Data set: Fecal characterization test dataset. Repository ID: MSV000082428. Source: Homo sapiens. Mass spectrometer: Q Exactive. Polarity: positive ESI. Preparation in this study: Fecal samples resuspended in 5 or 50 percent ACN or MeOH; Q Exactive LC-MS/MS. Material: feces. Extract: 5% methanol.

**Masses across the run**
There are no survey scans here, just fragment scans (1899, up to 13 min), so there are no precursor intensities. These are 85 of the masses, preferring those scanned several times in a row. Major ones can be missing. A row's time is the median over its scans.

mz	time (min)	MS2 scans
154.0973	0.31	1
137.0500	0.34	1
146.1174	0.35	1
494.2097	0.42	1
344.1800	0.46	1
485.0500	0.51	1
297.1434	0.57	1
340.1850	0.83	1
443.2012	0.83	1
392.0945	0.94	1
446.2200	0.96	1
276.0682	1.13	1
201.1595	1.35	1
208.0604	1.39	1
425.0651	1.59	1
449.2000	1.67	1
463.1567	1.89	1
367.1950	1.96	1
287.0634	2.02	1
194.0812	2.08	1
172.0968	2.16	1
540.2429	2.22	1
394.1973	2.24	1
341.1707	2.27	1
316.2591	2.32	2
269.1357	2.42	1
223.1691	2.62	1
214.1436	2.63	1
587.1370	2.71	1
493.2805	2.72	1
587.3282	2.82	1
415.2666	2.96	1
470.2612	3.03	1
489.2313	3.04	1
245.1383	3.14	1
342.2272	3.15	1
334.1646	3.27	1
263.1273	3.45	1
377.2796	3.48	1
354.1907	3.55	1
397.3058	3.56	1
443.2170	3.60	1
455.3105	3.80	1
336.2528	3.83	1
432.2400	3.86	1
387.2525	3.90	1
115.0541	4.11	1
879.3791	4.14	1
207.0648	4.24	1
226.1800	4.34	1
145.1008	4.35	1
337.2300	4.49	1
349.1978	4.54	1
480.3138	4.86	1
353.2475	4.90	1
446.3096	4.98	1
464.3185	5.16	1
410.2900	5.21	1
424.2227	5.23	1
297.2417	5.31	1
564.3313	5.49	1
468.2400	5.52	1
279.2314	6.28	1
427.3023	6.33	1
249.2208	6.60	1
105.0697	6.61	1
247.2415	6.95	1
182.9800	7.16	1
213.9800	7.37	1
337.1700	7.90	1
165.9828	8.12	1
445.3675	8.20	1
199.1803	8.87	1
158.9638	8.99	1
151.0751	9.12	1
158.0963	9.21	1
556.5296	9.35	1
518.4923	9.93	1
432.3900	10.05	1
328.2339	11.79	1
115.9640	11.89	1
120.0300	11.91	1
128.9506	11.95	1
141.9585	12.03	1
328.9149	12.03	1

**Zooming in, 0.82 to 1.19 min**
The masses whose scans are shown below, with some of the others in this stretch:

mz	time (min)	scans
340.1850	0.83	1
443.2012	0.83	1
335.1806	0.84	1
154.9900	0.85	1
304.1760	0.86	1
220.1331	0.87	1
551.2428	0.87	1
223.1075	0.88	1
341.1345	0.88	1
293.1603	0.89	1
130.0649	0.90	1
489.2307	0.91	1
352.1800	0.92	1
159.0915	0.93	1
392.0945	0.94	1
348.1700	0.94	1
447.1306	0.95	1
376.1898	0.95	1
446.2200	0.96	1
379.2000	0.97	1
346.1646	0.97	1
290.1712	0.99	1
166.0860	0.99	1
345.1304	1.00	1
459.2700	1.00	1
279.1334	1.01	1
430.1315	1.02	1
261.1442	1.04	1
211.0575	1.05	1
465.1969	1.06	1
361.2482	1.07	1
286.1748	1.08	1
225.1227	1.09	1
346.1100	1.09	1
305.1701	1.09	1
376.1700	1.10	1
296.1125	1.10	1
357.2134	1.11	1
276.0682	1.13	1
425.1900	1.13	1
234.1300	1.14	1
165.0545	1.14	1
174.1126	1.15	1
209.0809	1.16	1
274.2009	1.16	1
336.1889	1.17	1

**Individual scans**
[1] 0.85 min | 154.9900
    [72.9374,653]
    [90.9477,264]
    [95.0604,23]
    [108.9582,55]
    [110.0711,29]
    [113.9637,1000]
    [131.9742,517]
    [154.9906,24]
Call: Reads as inorganic or metal-containing ion. Confidence 0.80.

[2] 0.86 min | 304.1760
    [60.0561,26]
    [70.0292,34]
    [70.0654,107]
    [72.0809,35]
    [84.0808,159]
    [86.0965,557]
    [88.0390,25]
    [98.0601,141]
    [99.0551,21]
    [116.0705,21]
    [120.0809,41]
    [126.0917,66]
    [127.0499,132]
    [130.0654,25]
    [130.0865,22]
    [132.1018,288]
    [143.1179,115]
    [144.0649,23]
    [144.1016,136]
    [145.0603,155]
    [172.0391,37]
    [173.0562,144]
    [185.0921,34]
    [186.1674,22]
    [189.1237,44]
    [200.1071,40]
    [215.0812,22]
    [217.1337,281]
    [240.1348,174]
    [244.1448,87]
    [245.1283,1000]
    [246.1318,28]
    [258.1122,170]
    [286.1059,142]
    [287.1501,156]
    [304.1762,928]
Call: [M+H]+ of C15H21N5O2; a weak lead is N=C(N)NCCCC1NC(=O)C(Cc2ccccc2)NC1=O or something close to it. Confidence 0.70. Likely class: Carboxylic acids and derivatives.
Assigned peaks: m/z 70.0654 C4H8N+ | m/z 84.0808 C5H10N+ | m/z 86.0965 C5H12N+ | m/z 98.0601 C5H8NO+ | m/z 120.0809 C8H10N+ | m/z 126.0917 C7H12NO+ | m/z 127.0499 C5H7N2O2+ | m/z 132.1018 C6H14NO2+ | m/z 143.1179 C7H15N2O+ | m/z 144.1016 C7H14NO2+ | m/z 200.1071 C13H14NO+ | m/z 217.1337 C13H17N2O+ (C2H5N3O lost) | m/z 244.1448 C14H18N3O+ (CH4N2O lost) | m/z 245.1283 C14H17N2O2+ (CH5N3 lost) | m/z 287.1501 C15H19N4O2+ (NH3 lost) | m/z 304.1762 precursor

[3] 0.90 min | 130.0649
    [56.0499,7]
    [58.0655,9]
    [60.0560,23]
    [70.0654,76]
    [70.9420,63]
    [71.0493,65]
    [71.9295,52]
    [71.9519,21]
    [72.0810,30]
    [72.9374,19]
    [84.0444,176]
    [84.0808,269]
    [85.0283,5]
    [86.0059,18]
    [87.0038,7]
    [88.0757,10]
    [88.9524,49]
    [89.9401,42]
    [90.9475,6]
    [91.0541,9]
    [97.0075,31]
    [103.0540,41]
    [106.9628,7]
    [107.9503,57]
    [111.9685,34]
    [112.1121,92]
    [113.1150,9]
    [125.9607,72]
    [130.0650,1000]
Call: Tentative composition C9H8N+. This scan alone may not settle the call.

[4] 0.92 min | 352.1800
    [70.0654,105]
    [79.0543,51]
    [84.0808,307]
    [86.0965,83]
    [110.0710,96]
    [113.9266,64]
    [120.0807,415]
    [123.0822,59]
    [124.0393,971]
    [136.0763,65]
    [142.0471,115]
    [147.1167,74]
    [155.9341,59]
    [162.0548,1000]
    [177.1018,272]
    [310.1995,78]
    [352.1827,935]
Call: By mass alone: 147.1167 C11H15+, 124.0393 C6H6NO2+, 120.0807 C8H10N+, 110.0710 C5H8N3+, 86.0965 C5H12N+, 84.0808 C5H10N+, 79.0543 C6H7+, 70.0654 C4H8N+.

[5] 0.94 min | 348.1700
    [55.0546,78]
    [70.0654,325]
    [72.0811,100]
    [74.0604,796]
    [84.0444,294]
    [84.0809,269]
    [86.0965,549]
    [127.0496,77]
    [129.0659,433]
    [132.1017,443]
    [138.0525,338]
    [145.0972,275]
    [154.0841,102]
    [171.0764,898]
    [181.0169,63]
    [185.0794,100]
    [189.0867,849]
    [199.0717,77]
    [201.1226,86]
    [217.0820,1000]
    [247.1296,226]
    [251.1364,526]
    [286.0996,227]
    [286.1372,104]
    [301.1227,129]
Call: By mass alone: 171.0764 C7H11N2O3+, 145.0972 C6H13N2O2+, 132.1017 C6H14NO2+, 129.0659 C5H9N2O2+, 127.0496 C5H7N2O2+, 86.0965 C5H12N+, 84.0809 C5H10N+, 84.0444 C4H6NO+, 74.0604 C3H8NO+, 72.0811 C4H10N+, 70.0654 C4H8N+, 55.0546 C4H7+.

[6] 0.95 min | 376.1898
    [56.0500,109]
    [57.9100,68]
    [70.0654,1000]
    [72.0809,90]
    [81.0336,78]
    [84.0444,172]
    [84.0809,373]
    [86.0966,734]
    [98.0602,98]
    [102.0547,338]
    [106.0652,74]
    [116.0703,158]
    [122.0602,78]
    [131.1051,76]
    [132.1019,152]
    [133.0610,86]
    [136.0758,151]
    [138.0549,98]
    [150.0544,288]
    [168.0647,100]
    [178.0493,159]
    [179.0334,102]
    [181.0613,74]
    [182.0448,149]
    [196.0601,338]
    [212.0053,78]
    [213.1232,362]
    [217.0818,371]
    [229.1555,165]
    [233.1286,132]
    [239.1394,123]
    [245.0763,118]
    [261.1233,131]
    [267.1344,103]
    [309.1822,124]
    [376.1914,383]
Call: Tentative formulas, best first: C16H30N3O5S+ 0.52. Top candidate: [M+H]+ of C16H29N3O5S. If C16H30N3O5S+: assigned product ions: 267.1344 C13H19N2O4+, 261.1233 C14H17N2O3+, 239.1394 C12H19N2O3+, 233.1286 C13H17N2O2+, 229.1555 C11H21N2O3+, 217.0818 C8H13N2O5+, 213.1232 C10H17N2O3+, 196.0601 C9H10NO4+, 182.0448 C8H8NO4+, 181.0613 C8H9N2O3+, 179.0334 C9H7O4+, 178.0493 C9H8NO3+, 168.0647 C8H10NO3+, 150.0544 C8H8NO2+, 138.0549 C7H8NO2+, 136.0758 C8H10NO+, 133.0610 C4H9N2O3+, 132.1019 C6H14NO2+, 122.0602 C7H8NO+, 116.0703 C5H10NO2+, 106.0652 C7H8N+, 102.0547 C4H8NO2+, 98.0602 C5H8NO+, 86.0966 C5H12N+, 84.0809 C5H10N+, 84.0444 C4H6NO+, 81.0336 C5H5O+, 72.0809 C4H10N+, 70.0654 C4H8N+, 56.0500 C3H6N+.

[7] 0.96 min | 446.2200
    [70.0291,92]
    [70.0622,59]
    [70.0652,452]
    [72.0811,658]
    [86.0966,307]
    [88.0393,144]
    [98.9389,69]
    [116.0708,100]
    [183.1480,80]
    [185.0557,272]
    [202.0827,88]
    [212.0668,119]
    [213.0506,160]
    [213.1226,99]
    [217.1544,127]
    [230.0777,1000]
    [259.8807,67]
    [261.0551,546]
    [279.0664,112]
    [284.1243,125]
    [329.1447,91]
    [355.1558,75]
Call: By mass alone: 116.0708 C5H10NO2+, 88.0393 C3H6NO2+, 86.0966 C5H12N+, 72.0811 C4H10N+, 70.0652 C4H8N+, 70.0291 C3H4NO+.

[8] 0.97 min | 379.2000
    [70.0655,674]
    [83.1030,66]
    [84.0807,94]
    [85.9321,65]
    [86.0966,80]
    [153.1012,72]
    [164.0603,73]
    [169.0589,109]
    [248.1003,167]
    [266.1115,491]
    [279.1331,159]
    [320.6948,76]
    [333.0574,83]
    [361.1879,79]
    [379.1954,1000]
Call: By mass alone: 86.0966 C5H12N+, 84.0807 C5H10N+, 70.0655 C4H8N+.

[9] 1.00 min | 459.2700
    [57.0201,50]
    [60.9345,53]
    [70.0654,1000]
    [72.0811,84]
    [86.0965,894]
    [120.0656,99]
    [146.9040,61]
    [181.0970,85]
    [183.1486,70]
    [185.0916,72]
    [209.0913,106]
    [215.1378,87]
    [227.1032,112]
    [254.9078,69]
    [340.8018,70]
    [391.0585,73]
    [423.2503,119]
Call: Neutral losses: 2 H2O to 423.2503. By mass alone: 120.0656 C4H10NO3+, 86.0965 C5H12N+, 72.0811 C4H10N+, 70.0654 C4H8N+. Tentative formulas, best first: C22H39N2O8+ 0.27.

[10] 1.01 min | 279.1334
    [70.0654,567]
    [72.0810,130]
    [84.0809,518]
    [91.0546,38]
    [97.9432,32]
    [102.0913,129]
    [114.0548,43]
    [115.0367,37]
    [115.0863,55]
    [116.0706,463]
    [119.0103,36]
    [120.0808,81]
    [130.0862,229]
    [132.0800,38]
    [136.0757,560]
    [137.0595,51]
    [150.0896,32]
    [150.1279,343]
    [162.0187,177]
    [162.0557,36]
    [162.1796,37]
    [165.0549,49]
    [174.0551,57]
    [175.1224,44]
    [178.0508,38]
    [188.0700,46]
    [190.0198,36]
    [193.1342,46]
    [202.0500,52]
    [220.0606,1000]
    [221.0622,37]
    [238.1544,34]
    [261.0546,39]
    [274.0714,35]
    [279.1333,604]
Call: Tentative composition C14H19N2O4+. Confidence 0.66. Likely class: Carboxylic acids and derivatives.
Assigned peaks: m/z 70.0654 C4H8N+ | m/z 72.0810 C4H10N+ | m/z 84.0809 C5H10N+ | m/z 102.0913 C5H12NO+ | m/z 114.0548 C5H8NO2+ | m/z 115.0863 C5H11N2O+ | m/z 116.0706 C5H10NO2+ | m/z 120.0808 C8H10N+ | m/z 130.0862 C6H12NO2+ | m/z 136.0757 C8H10NO+ | m/z 137.0595 C8H9O2+ | m/z 150.1279 C10H16N+ | m/z 165.0549 C9H9O3+ | m/z 174.0551 C10H8NO2+ | m/z 175.1224 C11H15N2+ | m/z 188.0700 C11H10NO2+ (C3H9NO2 lost) | m/z 193.1342 C11H17N2O+ (C3H2O3 lost) | m/z 202.0500 C11H8NO3+ | m/z 220.0606 C11H10NO4+ (C3H9N lost) | m/z 279.1333 precursor

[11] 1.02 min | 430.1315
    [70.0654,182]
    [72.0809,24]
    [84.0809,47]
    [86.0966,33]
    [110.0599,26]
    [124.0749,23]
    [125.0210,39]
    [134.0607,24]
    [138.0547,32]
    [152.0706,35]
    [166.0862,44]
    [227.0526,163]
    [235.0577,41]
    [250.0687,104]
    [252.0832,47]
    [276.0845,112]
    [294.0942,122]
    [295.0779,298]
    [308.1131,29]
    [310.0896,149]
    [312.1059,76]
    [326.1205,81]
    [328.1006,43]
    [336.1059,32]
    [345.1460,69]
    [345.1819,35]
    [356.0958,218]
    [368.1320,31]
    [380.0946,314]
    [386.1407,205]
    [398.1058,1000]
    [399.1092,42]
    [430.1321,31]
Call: Ion C16H25NNaO11+, likely [M+Na]+ of C16H25NO11; structure open. Confidence 0.88.
Assigned peaks: m/z 70.0654 C4H8N+ | m/z 84.0809 C5H10N+ | m/z 166.0862 C9H12NO2+ | m/z 227.0526 C8H12NaO6+ | m/z 235.0577 C10H12NaO5+ | m/z 250.0687 C10H13NNaO5+ | m/z 252.0832 C10H15NNaO5+ | m/z 276.0845 C12H15NNaO5+ | m/z 294.0942 C12H17NNaO6+ | m/z 295.0779 C12H16NaO7+ | m/z 310.0896 C12H17NNaO7+ | m/z 312.1059 C12H19NNaO7+ | m/z 326.1205 C13H21NNaO7+ | m/z 328.1006 C12H19NNaO8+ | m/z 356.0958 C13H19NNaO9+ (C3H6O2 lost) | m/z 386.1407 C15H25NNaO9+ (CO2 lost) | m/z 398.1058 C15H21NNaO10+ (CH4O lost) | m/z 430.1321 precursor
Chance of each structure for C16H25NO11 [M+Na]+: COC1(C(=O)O)CC(O)C(NC(C)=O)C(C(OC(C)=O)C(O)COC(C)=O)O1 (in silico) 6% | COC1(C(=O)O)CC(OC(C)=O)C(NC(C)=O)C(C(O)C(O)COC(C)=O)O1 5% | other 89%

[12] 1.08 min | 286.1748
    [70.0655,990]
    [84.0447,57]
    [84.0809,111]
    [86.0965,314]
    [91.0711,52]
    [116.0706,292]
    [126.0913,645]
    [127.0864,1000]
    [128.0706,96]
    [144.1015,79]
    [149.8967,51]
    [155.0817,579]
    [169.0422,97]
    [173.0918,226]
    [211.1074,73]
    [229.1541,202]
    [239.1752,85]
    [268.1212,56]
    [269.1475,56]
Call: Ion C13H24N3O4+, likely [M+H]+ of C13H23N3O4; structure open. Confidence 0.85.
Assigned peaks: m/z 70.0655 C4H8N+ | m/z 84.0447 C4H6NO+ | m/z 84.0809 C5H10N+ | m/z 86.0965 C5H12N+ | m/z 116.0706 C5H10NO2+ | m/z 126.0913 C7H12NO+ | m/z 127.0864 C6H11N2O+ | m/z 128.0706 C6H10NO2+ | m/z 144.1015 C7H14NO2+ | m/z 155.0817 C7H11N2O2+ | m/z 173.0918 C7H13N2O3+ | m/z 211.1074 C10H15N2O3+ (C3H9NO lost) | m/z 229.1541 C11H21N2O3+ (C2H3NO lost)

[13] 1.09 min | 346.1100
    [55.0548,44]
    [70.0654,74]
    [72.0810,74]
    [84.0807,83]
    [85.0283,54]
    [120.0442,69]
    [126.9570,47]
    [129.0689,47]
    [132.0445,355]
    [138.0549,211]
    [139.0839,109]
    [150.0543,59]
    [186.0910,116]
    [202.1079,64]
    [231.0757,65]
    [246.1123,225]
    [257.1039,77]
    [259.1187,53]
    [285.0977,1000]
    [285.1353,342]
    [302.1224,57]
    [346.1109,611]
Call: By mass alone: 138.0549 C7H8NO2+, 85.0283 C4H5O2+, 84.0807 C5H10N+, 72.0810 C4H10N+, 70.0654 C4H8N+.

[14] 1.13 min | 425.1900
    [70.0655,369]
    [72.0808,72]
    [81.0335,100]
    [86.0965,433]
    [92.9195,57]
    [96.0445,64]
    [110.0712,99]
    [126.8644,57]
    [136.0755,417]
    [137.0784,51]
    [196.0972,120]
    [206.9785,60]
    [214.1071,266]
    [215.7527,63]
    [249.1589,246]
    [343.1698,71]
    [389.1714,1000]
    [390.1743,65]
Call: Ion C20H29N2O8+, likely [M+H]+ of C20H28N2O8; structure open. This scan alone may not settle the call. Confidence 0.80.
Assigned peaks: m/z 70.0655 C4H8N+ | m/z 72.0808 C4H10N+ | m/z 81.0335 C5H5O+ | m/z 86.0965 C5H12N+ | m/z 96.0445 C5H6NO+ | m/z 136.0755 C8H10NO+ | m/z 196.0972 C10H14NO3+ | m/z 214.1071 C10H16NO4+ | m/z 249.1589 C14H21N2O2+ | m/z 389.1714 C20H25N2O6+ (2 H2O lost)
Chance of each structure for C20H28N2O8 [M+H]+: O=C(O)C(Cc1ccccc1)NC(=O)C1CCCN1CC(=O)C(O)C(O)C(O)CO (in silico) 7% | O=C(O)C(Cc1ccccc1)NC(=O)C1CCCN1CC1(O)OC(CO)C(O)C1O (in silico) 6% | other 87%

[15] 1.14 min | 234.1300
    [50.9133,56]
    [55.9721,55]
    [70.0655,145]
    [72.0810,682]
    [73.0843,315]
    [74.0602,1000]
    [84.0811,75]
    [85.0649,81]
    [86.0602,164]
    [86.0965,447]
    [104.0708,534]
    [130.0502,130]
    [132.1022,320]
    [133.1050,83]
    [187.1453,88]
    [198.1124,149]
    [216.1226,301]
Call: By mass alone: 84.0811 C5H10N+, 72.0810 C4H10N+, 70.0655 C4H8N+.

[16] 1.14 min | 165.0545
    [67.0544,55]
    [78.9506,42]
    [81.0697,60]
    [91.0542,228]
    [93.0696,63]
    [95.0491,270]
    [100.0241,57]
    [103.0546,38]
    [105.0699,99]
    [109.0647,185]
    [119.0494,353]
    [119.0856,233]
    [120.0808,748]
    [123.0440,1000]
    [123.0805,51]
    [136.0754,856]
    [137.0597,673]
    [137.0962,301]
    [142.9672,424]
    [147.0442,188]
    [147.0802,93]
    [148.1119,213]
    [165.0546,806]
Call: Neutral losses: CO to 137.0597, C2H2O to 123.0440, CH2O2 to 119.0494, C2H2O3 to 91.0542. By mass alone: 123.0440 C7H7O2+, 109.0647 C7H9O+, 105.0699 C8H9+, 95.0491 C6H7O+, 93.0696 C7H9+, 91.0542 C7H7+, 67.0544 C5H7+.

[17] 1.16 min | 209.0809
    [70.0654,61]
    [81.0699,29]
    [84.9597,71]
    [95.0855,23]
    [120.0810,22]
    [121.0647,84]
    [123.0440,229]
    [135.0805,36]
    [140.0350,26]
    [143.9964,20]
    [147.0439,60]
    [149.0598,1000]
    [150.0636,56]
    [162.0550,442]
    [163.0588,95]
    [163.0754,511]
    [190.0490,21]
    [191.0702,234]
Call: Ion C11H13O4+, likely [M+H]+ of C11H12O4; structure open. Confidence 0.70.
Assigned peaks: m/z 121.0647 C8H9O+ (C3H4O3 lost) | m/z 123.0440 C7H7O2+ (C4H6O2 lost) | m/z 147.0439 C9H7O2+ (C2H6O2 lost) | m/z 149.0598 C9H9O2+ (C2H4O2 lost) | m/z 163.0754 C10H11O2+ (CH2O2 lost) | m/z 191.0702 C11H11O3+ (H2O lost)
Chance of each structure for C11H12O4 [M+H]+: 5-(3,4-Dihydroxybenzyl)-4,5-dihydrofuran-2(3H)-one, O=C1CCC(Cc2ccc(O)c(O)c2)O1 25% | 5-(3',5'-dihydroxyphenyl)-gamma-valerolactone, O=C1CCC(Cc2cc(O)cc(O)c2)O1 8% | other 67%

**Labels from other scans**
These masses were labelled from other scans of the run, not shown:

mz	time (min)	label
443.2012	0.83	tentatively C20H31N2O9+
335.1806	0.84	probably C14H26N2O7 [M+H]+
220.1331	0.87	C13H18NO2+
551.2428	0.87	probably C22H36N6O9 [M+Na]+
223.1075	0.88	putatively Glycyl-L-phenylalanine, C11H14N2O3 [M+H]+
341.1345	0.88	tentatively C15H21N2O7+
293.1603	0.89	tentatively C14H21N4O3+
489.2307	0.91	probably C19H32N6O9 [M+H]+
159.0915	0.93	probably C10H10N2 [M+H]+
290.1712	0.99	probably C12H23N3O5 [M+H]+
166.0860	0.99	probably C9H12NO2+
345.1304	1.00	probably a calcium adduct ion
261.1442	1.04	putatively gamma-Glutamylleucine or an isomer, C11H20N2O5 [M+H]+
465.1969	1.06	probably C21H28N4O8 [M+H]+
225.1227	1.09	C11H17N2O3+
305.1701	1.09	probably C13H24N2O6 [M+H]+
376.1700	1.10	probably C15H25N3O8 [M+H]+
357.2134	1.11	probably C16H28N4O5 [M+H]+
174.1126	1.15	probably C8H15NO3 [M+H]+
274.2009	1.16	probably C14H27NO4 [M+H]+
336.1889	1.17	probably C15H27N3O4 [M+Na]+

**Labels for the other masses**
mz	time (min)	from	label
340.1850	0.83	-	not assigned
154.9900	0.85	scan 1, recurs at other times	probably an inorganic or metal-containing ion (perhaps background, or a peak's tail)
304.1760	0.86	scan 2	tentatively N=C(N)NCCCC1NC(=O)C(Cc2ccccc2)NC1=O or an isomer, C15H21N5O2 [M+H]+
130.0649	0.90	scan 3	tentatively C9H8N+
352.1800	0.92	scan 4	not assigned
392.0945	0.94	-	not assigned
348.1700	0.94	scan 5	not assigned
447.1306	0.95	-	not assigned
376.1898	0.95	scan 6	not assigned
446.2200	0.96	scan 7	not assigned
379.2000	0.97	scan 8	not assigned
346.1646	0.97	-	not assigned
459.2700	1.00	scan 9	not assigned
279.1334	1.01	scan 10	tentatively C14H19N2O4+
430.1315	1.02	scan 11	probably C16H25NO11 [M+Na]+
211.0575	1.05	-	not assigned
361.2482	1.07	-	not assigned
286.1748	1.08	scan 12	probably C13H23N3O4 [M+H]+
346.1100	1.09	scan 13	not assigned
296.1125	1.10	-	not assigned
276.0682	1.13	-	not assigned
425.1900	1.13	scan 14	probably C20H28N2O8 [M+H]+
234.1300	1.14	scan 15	not assigned
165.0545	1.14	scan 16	not assigned
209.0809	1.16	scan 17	probably C11H12O4 [M+H]+